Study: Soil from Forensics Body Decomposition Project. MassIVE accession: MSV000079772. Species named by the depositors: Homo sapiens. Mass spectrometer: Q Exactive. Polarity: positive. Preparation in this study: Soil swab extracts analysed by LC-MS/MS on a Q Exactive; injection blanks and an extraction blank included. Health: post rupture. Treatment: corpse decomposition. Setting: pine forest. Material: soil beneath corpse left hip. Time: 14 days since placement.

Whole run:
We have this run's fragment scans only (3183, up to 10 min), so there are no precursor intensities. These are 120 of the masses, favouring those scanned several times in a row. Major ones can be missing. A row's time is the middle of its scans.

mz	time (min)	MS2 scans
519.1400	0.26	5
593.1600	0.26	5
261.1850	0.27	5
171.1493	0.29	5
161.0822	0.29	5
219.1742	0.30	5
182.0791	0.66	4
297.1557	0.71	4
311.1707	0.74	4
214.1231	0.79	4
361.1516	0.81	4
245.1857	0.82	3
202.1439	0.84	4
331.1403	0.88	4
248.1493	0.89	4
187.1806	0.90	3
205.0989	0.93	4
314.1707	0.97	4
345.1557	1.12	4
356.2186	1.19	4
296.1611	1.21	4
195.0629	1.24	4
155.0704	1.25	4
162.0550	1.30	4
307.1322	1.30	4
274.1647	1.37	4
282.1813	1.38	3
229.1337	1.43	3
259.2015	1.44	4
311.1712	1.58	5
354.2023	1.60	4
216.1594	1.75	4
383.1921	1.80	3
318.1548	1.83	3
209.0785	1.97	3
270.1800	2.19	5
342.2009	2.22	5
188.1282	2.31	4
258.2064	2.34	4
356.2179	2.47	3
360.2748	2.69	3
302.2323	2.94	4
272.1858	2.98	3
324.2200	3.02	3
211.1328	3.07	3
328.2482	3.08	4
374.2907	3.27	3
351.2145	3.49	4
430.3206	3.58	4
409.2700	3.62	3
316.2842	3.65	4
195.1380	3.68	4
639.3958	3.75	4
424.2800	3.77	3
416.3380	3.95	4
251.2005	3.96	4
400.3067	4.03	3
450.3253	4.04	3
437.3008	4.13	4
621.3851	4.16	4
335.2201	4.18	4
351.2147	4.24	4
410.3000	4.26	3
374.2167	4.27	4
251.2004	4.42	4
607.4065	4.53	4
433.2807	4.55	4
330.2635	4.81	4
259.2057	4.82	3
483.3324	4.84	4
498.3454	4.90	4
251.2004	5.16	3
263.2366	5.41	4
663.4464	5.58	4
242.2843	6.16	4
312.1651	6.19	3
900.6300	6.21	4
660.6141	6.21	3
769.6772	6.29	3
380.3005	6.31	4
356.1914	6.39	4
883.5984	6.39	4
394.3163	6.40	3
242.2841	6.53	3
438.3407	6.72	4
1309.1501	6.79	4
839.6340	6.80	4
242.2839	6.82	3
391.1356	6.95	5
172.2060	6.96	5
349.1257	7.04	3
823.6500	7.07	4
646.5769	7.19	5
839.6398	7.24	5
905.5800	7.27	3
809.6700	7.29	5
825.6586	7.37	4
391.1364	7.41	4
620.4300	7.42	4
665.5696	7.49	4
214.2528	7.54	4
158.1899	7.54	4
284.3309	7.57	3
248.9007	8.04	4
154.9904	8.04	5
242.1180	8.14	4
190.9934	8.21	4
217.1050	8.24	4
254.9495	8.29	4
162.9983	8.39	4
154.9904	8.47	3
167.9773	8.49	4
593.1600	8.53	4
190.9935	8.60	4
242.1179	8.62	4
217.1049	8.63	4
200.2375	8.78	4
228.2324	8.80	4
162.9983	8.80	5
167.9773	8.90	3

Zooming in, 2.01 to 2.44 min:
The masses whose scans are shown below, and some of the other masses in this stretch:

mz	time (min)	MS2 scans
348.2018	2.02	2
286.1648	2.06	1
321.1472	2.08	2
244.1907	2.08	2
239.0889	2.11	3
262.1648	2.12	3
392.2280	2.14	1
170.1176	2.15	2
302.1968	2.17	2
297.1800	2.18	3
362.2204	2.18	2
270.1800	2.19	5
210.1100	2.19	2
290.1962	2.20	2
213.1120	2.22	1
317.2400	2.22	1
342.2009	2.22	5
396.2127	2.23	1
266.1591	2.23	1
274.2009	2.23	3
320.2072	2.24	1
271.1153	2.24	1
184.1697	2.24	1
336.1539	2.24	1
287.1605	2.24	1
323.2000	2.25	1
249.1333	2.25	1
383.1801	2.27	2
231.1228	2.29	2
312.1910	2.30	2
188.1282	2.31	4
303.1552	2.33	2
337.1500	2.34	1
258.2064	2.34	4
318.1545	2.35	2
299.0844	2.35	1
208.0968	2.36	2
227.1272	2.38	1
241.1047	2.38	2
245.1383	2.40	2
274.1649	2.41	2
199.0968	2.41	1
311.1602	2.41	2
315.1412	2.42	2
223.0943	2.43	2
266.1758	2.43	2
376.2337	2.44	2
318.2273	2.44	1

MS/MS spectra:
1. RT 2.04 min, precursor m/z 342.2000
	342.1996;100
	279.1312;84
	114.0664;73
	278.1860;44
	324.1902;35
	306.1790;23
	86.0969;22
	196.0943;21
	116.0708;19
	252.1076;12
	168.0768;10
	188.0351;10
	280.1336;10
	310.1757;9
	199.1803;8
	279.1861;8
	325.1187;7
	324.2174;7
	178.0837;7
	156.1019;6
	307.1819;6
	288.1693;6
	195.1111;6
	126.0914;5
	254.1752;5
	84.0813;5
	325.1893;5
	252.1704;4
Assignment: Neutral losses: H2O to 324.1902, 2 H2O to 306.1790. Small ions: 156.1019 C8H14NO2+, 126.0914 C7H12NO+, 116.0708 C5H10NO2+, 114.0664 C4H8N3O+, 86.0969 C5H12N+, 84.0813 C5H10N+.

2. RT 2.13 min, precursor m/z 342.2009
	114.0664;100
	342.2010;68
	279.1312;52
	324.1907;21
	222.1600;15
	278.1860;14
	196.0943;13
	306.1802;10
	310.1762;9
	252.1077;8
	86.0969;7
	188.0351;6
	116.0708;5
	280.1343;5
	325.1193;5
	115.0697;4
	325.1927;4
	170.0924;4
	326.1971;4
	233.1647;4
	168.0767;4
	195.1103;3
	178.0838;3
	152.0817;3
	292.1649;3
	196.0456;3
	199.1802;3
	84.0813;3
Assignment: Neutral losses: H2O to 324.1907, 2 H2O to 306.1802, CH2O2 + H2O to 278.1860. Small ions: 116.0708 C5H10NO2+, 114.0664 C4H8N3O+, 86.0969 C5H12N+.

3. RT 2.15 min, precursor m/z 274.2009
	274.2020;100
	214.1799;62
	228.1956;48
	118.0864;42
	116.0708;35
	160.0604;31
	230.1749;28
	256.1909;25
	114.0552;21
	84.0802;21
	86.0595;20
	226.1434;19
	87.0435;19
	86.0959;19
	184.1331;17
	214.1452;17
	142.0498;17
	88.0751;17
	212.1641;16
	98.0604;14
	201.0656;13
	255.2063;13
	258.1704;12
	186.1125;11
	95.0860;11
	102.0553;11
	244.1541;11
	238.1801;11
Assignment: Composition C14H28NO4+; not identified further. Confidence 0.98.
Ranked candidates for C14H27NO4 [M+H]+:
2-(nonylamino)pentanedioic acid, CCCCCCCCCNC(CCC(=O)O)C(=O)O (7%)
3-hydroxynonanoyl 2-aminopentanoic acid, CCCCCCC(O)CC(=O)NC(CCC)C(=O)O (7%)
CCCCCC(CC)NC(C(=O)O)C(C)OC(C)=O (6%)
none of these (80%)
Fragment ions:
84.0802: C5H10N+
86.0595: C4H8NO+
86.0959: C5H12N+
87.0435: C4H7O2+
88.0751: C4H10NO+
95.0860: C7H11+
98.0604: C5H8NO+
102.0553: C4H8NO2+
114.0552: C5H8NO2+
116.0708: C5H10NO2+
118.0864: C5H12NO2+
142.0498: C6H8NO3+
160.0604: C6H10NO4+
184.1331: C10H18NO2+ (loss of C4H10O2)
186.1125: C9H16NO3+ (loss of C5H12O)
212.1641: C12H22NO2+ (loss of C2H6O2)
214.1799: C12H24NO2+ (loss of C2H4O2)
226.1434: C12H20NO3+
228.1956: C13H26NO2+ (loss of CH2O2)
230.1749: C12H24NO3+ (loss of C2H4O)
238.1801: C14H24NO2+ (loss of 2 H2O)
244.1541: C12H22NO4+ (loss of C2H6)
256.1909: C14H26NO3+ (loss of H2O)
258.1704: C13H24NO4+ (loss of CH4)
274.2020: precursor

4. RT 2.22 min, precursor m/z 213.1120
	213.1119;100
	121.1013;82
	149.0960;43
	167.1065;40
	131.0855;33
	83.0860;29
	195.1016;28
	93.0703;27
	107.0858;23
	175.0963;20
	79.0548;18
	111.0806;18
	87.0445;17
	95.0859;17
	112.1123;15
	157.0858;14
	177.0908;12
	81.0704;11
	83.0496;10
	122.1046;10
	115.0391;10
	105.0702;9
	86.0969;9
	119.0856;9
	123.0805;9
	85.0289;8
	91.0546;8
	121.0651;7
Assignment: Neutral losses: H2O to 195.1016, 2 H2O to 177.0908, CH2O2 to 167.1065, CH2O2 + H2O to 149.0960. Small ions: 123.0805 C8H11O+, 121.0651 C8H9O+, 119.0856 C9H11+, 115.0391 C5H7O3+, 111.0806 C7H11O+, 107.0858 C8H11+, 105.0702 C8H9+, 95.0859 C7H11+, 93.0703 C7H9+, 91.0546 C7H7+, 87.0445 C4H7O2+, 85.0289 C4H5O2+, 83.0860 C6H11+, 83.0496 C5H7O+, 81.0704 C6H9+, 79.0548 C6H7+.

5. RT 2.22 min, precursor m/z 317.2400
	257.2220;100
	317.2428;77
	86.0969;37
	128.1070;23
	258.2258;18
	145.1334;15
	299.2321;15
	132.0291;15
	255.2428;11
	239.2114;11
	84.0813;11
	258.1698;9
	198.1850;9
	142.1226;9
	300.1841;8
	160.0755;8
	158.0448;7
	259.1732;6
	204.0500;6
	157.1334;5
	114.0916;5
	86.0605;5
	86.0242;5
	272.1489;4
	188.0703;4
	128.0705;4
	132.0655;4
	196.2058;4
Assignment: Small ions: 114.0916 C6H12NO+, 86.0969 C5H12N+, 86.0605 C4H8NO+, 84.0813 C5H10N+.

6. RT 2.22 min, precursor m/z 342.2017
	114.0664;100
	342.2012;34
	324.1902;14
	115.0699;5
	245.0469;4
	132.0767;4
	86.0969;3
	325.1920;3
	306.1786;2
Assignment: Formula C16H27N3O5 ([M+H]+), rings plus double bonds: 5. No structure assigned.
Fragment ions:
114.0664: C4H8N3O+
342.2012: precursor

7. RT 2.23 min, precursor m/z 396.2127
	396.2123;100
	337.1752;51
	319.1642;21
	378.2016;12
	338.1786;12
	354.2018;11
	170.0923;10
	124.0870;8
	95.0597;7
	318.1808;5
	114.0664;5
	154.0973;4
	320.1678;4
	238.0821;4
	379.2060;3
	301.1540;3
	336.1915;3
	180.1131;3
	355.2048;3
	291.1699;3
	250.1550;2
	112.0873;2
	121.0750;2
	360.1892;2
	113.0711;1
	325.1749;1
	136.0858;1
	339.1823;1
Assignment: Neutral losses: C2H2O to 354.2018. Small ions: 170.0923 C7H12N3O2+, 154.0973 C7H12N3O+, 124.0870 C6H10N3+, 114.0664 C4H8N3O+.

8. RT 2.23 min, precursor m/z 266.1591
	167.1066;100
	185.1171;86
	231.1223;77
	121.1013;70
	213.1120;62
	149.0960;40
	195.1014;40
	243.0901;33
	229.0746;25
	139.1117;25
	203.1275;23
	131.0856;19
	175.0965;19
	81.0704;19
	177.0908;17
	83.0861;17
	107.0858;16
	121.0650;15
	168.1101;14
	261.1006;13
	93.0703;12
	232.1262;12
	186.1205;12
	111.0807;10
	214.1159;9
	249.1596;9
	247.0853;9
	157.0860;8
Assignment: Tentatively 2,3-dihydroxyundecanedioic acid, O=C(O)CCCCCCCC(O)C(O)C(=O)O or a related isomer (C11H20O6, [M+NH4]+). Confidence 0.50.
Ranked candidates for C11H20O6 [M+NH4]+:
2,3-dihydroxyundecanedioic acid, O=C(O)CCCCCCCC(O)C(O)C(=O)O (23%)
none of these (77%)
Fragment ions:
81.0704: C6H9+
83.0861: C6H11+
93.0703: C7H9+
107.0858: C8H11+
111.0807: C7H11O+
121.0650: C8H9O+
131.0856: C10H11+
139.1117: C9H15O+
149.0960: C10H13O+
157.0860: C8H13O3+
167.1066: C10H15O2+
175.0965: C8H15O4+ (loss of C3H9NO2)
177.0908: C11H13O2+
185.1171: C10H17O3+
195.1014: C11H15O3+
203.1275: C10H19O4+ (loss of CH5NO2)
213.1120: C11H17O4+ (loss of 2 H2O + NH3)
231.1223: C11H19O5+ (loss of H2O + NH3)

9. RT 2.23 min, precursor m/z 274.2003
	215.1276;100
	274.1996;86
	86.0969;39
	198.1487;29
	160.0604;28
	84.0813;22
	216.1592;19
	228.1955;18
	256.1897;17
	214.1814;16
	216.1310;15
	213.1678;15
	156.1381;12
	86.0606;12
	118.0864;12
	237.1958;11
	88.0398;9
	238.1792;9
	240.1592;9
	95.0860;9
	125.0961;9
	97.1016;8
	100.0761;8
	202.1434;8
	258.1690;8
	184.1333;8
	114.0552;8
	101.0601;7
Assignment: Tentative formulas, best first: C14H28NO4+ 0.86. The first would be C14H27NO4 as [M+H]+. Assuming C14H28NO4+: fragment formulas: 240.1592 C13H22NO3+, 228.1955 C13H26NO2+, 216.1592 C11H22NO3+, 215.1276 C11H19O4+, 214.1814 C12H24NO2+, 202.1434 C10H20NO3+, 198.1487 C11H20NO2+, 184.1333 C10H18NO2+, 160.0604 C6H10NO4+, 156.1381 C9H18NO+, 118.0864 C5H12NO2+, 114.0552 C5H8NO2+, 101.0601 C5H9O2+, 100.0761 C5H10NO+, 97.1016 C7H13+, 95.0860 C7H11+, 88.0398 C3H6NO2+, 86.0969 C5H12N+, 86.0606 C4H8NO+, 84.0813 C5H10N+. Neutral losses: H2O to 256.1897, CH2O2 to 228.1955, C3H9N to 215.1276.

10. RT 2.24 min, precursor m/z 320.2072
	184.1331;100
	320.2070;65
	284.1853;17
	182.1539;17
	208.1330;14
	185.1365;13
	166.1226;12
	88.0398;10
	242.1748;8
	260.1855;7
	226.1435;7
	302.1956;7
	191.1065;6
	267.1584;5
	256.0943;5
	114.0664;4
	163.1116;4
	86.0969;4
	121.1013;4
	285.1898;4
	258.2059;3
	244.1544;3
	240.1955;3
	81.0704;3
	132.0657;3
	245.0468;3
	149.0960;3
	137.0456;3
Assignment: Likely formula C15H29NO6 ([M+H]+, ion C15H30NO6+). Confidence 0.83.
Fragment ions:
86.0969: C5H12N+
88.0398: C3H6NO2+
163.1116: C11H15O+
166.1226: C10H16NO+
182.1539: C11H20NO+
184.1331: C10H18NO2+
191.1065: C12H15O2+
208.1330: C12H18NO2+
226.1435: C12H20NO3+
242.1748: C13H24NO3+ (loss of C2H6O3)
260.1855: C13H26NO4+ (loss of C2H4O2)
284.1853: C15H26NO4+ (loss of 2 H2O)
302.1956: C15H28NO5+ (loss of H2O)
320.2070: precursor

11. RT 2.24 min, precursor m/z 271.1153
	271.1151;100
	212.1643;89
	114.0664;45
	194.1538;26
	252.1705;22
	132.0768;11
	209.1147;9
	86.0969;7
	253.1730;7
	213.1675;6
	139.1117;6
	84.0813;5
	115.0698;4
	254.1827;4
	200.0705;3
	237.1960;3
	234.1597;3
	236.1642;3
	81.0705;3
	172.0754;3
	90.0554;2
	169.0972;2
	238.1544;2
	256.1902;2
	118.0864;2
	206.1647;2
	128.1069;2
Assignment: Appears at about the same time as scan 8, and together they fit one molecule, C11H20O6, as [M+NH4]+ there and [M+Na]+ here. That would make the ion C11H20NaO6+.

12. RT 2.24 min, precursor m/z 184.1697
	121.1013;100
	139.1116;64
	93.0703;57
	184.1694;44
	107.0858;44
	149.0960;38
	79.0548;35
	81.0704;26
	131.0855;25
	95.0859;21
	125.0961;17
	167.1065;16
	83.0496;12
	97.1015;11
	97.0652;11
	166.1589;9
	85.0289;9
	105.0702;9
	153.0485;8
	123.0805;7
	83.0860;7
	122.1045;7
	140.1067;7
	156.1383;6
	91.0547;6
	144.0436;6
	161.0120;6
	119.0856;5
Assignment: Best ion formula, uncertain: C11H22NO+. Confidence 0.81.
Fragment ions:
79.0548: C6H7+
81.0704: C6H9+
83.0496: C5H7O+
83.0860: C6H11+
91.0547: C7H7+
93.0703: C7H9+
95.0859: C7H11+ (loss of C4H11NO)
97.0652: C6H9O+ (loss of C5H13N)
97.1015: C7H13+ (loss of C4H9NO)
107.0858: C8H11+
139.1116: C9H15O+ (loss of C2H7N)
140.1067: C8H14NO+ (loss of C3H8)
156.1383: C9H18NO+ (loss of C2H4)
166.1589: C11H20N+ (loss of H2O)
184.1694: precursor

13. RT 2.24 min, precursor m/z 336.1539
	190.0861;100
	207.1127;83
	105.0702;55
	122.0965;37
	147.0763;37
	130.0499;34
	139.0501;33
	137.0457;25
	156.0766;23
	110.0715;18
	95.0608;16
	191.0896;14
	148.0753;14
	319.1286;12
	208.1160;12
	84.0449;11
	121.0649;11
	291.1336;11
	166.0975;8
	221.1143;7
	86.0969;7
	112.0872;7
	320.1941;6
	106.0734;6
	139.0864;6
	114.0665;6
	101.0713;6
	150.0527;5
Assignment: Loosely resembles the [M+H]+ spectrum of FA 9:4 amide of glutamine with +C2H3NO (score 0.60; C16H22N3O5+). Tentative formulas, best first: C16H22N3O5+ 0.83. The first would be C16H21N3O5 as [M+H]+. Assuming C16H22N3O5+: assigned ions: 319.1286 C16H19N2O5+, 291.1336 C15H19N2O4+, 221.1143 C8H17N2O5+, 207.1127 C11H15N2O2+, 190.0861 C11H12NO2+, 166.0975 C8H12N3O+, 156.0766 C6H10N3O2+, 148.0753 C9H10NO+, 147.0763 C5H11N2O3+, 139.0864 C7H11N2O+, 139.0501 C6H7N2O2+, 130.0499 C5H8NO3+, 122.0965 C8H12N+, 121.0649 C8H9O+, 114.0665 C4H8N3O+, 112.0872 C5H10N3+, 110.0715 C5H8N3+, 105.0702 C8H9+, 101.0713 C4H9N2O+, 95.0608 C5H7N2+, 86.0969 C5H12N+, 84.0449 C4H6NO+. Neutral losses: NH3 to 319.1286, CH3NO to 291.1336, C5H7NO3 to 207.1127.

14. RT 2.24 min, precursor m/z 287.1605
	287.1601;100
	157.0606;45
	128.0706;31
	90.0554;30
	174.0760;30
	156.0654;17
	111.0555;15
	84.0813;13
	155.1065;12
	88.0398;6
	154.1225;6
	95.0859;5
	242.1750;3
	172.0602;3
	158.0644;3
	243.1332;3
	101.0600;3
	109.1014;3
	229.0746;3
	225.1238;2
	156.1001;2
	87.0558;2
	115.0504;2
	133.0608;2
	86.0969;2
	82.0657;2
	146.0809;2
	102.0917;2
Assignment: Neutral losses: C8H13NO5 to 84.0813. Small ions: 157.0606 C6H9N2O3+, 128.0706 C6H10NO2+, 115.0504 C4H7N2O2+, 111.0555 C5H7N2O+, 109.1014 C8H13+, 101.0600 C5H9O2+, 95.0859 C7H11+, 90.0554 C3H8NO2+, 88.0398 C3H6NO2+, 87.0558 C3H7N2O+, 84.0813 C5H10N+.

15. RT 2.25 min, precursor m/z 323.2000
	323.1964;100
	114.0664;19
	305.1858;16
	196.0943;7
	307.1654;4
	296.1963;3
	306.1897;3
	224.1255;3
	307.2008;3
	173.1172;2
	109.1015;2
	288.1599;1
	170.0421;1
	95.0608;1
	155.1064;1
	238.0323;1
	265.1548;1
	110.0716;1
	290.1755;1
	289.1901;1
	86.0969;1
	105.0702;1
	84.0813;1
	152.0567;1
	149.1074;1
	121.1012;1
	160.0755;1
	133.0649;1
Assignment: Small ions: 114.0664 C4H8N3O+, 109.1015 C8H13+, 95.0608 C5H7N2+.

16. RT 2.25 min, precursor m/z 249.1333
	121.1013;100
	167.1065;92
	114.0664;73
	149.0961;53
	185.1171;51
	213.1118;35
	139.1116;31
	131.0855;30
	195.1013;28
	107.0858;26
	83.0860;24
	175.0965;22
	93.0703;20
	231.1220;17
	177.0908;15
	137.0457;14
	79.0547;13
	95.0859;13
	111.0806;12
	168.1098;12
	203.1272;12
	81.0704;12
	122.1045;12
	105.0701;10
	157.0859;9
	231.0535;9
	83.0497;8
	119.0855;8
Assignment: Comes out with scan 8, and the two masses fit one molecule, C11H20O6, as [M+NH4]+ there and [M+H]+ here. So this ion is probably C11H21O6+.
Ranked candidates for C11H20O6 [M+H]+:
2,3-dihydroxyundecanedioic acid, O=C(O)CCCCCCCC(O)C(O)C(=O)O (40%)
none of these (60%)
Fragment ions:
79.0547: C6H7+
81.0704: C6H9+
83.0497: C5H7O+
83.0860: C6H11+
93.0703: C7H9+
95.0859: C7H11+
105.0701: C8H9+
107.0858: C8H11+
111.0806: C7H11O+
119.0855: C9H11+
131.0855: C10H11+
139.1116: C9H15O+
149.0961: C10H13O+
157.0859: C8H13O3+ (loss of C3H8O3)
167.1065: C10H15O2+
175.0965: C8H15O4+ (loss of C3H6O2)
177.0908: C11H13O2+
185.1171: C10H17O3+ (loss of CH2O2 + H2O)
195.1013: C11H15O3+ (loss of 3 H2O)
203.1272: C10H19O4+ (loss of CH2O2)
213.1118: C11H17O4+ (loss of 2 H2O)

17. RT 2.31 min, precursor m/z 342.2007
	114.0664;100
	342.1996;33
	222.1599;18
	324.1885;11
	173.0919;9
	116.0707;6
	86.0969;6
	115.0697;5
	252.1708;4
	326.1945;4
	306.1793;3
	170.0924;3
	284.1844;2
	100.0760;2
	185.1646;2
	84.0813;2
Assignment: Tentative formulas, best first: C16H28N3O5+ 0.35. Small ions: 173.0919 C7H13N2O3+, 116.0707 C5H10NO2+, 114.0664 C4H8N3O+, 86.0969 C5H12N+.

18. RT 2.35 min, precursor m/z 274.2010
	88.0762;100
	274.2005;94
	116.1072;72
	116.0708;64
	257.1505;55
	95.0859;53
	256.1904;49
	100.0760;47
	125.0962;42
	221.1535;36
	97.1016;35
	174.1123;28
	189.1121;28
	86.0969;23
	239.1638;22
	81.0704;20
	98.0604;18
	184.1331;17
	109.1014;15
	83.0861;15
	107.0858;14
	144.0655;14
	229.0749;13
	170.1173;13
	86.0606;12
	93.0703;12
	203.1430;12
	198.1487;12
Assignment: Composition C14H28NO4+; not identified further. Confidence 0.98.
Fragment ions:
81.0704: C6H9+
83.0861: C6H11+
93.0703: C7H9+
95.0859: C7H11+
97.1016: C7H13+
107.0858: C8H11+
109.1014: C8H13+
170.1173: C9H16NO2+
174.1123: C8H16NO3+
184.1331: C10H18NO2+ (loss of C4H10O2)
189.1121: C9H17O4+ (loss of C5H11N)
198.1487: C11H20NO2+ (loss of C3H8O2)
203.1430: C14H19O+
221.1535: C14H21O2+ (loss of 2 H2O + NH3)
239.1638: C14H23O3+ (loss of H2O + NH3)
256.1904: C14H26NO3+ (loss of H2O)
274.2005: precursor

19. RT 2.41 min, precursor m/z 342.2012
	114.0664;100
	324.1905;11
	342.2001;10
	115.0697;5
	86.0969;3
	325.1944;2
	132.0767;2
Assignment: Tentative formulas, best first: C16H28N3O5+ 0.51. The first would be C16H27N3O5 as [M+H]+. Neutral losses: H2O to 324.1905. Small ions: 114.0664 C4H8N3O+.

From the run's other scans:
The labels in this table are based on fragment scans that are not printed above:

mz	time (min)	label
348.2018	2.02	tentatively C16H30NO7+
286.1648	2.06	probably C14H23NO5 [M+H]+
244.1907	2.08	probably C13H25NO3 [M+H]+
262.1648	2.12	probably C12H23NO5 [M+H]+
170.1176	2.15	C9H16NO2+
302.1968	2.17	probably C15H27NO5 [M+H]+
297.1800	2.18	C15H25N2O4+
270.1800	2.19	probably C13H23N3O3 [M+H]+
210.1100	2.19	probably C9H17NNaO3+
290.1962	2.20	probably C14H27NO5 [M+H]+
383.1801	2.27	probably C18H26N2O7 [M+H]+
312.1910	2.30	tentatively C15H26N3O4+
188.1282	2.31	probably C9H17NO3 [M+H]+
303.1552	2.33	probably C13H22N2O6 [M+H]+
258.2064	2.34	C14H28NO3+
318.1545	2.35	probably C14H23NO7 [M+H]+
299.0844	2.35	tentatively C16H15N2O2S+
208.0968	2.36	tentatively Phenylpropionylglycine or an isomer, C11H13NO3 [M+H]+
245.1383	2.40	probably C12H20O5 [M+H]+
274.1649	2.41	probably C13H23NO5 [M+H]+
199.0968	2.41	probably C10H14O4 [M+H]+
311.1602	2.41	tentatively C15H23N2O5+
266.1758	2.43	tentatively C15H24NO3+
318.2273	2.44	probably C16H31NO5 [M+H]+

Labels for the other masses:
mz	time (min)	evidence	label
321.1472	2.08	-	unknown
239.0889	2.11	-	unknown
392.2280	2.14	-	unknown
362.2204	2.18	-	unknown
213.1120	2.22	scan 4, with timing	probably [M+H-2H2O]+ of the molecule that gives 266.1591 (tentatively 2,3-dihydroxyundecanedioic acid or an isomer)
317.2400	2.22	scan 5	unknown
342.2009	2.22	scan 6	probably C16H27N3O5 [M+H]+
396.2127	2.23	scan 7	unknown
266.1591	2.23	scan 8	tentatively 2,3-dihydroxyundecanedioic acid or an isomer, C11H20O6 [M+NH4]+
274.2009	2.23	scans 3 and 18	C14H28NO4+
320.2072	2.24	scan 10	probably C15H29NO6 [M+H]+
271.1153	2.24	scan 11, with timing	probably [M+Na]+ of the molecule that gives 266.1591 (tentatively 2,3-dihydroxyundecanedioic acid or an isomer)
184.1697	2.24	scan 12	tentatively C11H22NO+
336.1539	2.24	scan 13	unknown
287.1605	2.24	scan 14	unknown
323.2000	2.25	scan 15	unknown
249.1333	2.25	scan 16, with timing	probably [M+H]+ of the molecule that gives 266.1591 (tentatively 2,3-dihydroxyundecanedioic acid or an isomer)
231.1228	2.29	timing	probably [M+H-H2O]+ of the molecule that gives 266.1591 (tentatively 2,3-dihydroxyundecanedioic acid or an isomer)
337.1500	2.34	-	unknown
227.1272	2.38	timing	probably [M+H-H2O]+ of the molecule that gives 245.1383 (C12H20O5)
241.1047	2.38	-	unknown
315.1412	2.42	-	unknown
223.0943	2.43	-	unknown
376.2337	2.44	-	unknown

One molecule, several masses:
- At 2.23 min, 5 masses probably come from one molecule, tentatively 2,3-dihydroxyundecanedioic acid or an isomer (C11H20O6): 266.1591 [M+NH4]+, 249.1333 [M+H]+, 271.1153 [M+Na]+, 231.1228 [M+H-H2O]+ and 213.1120 [M+H-2H2O]+.
- At 2.40 min, 2 masses probably come from one molecule, C12H20O5: 245.1383 [M+H]+ and 227.1272 [M+H-H2O]+.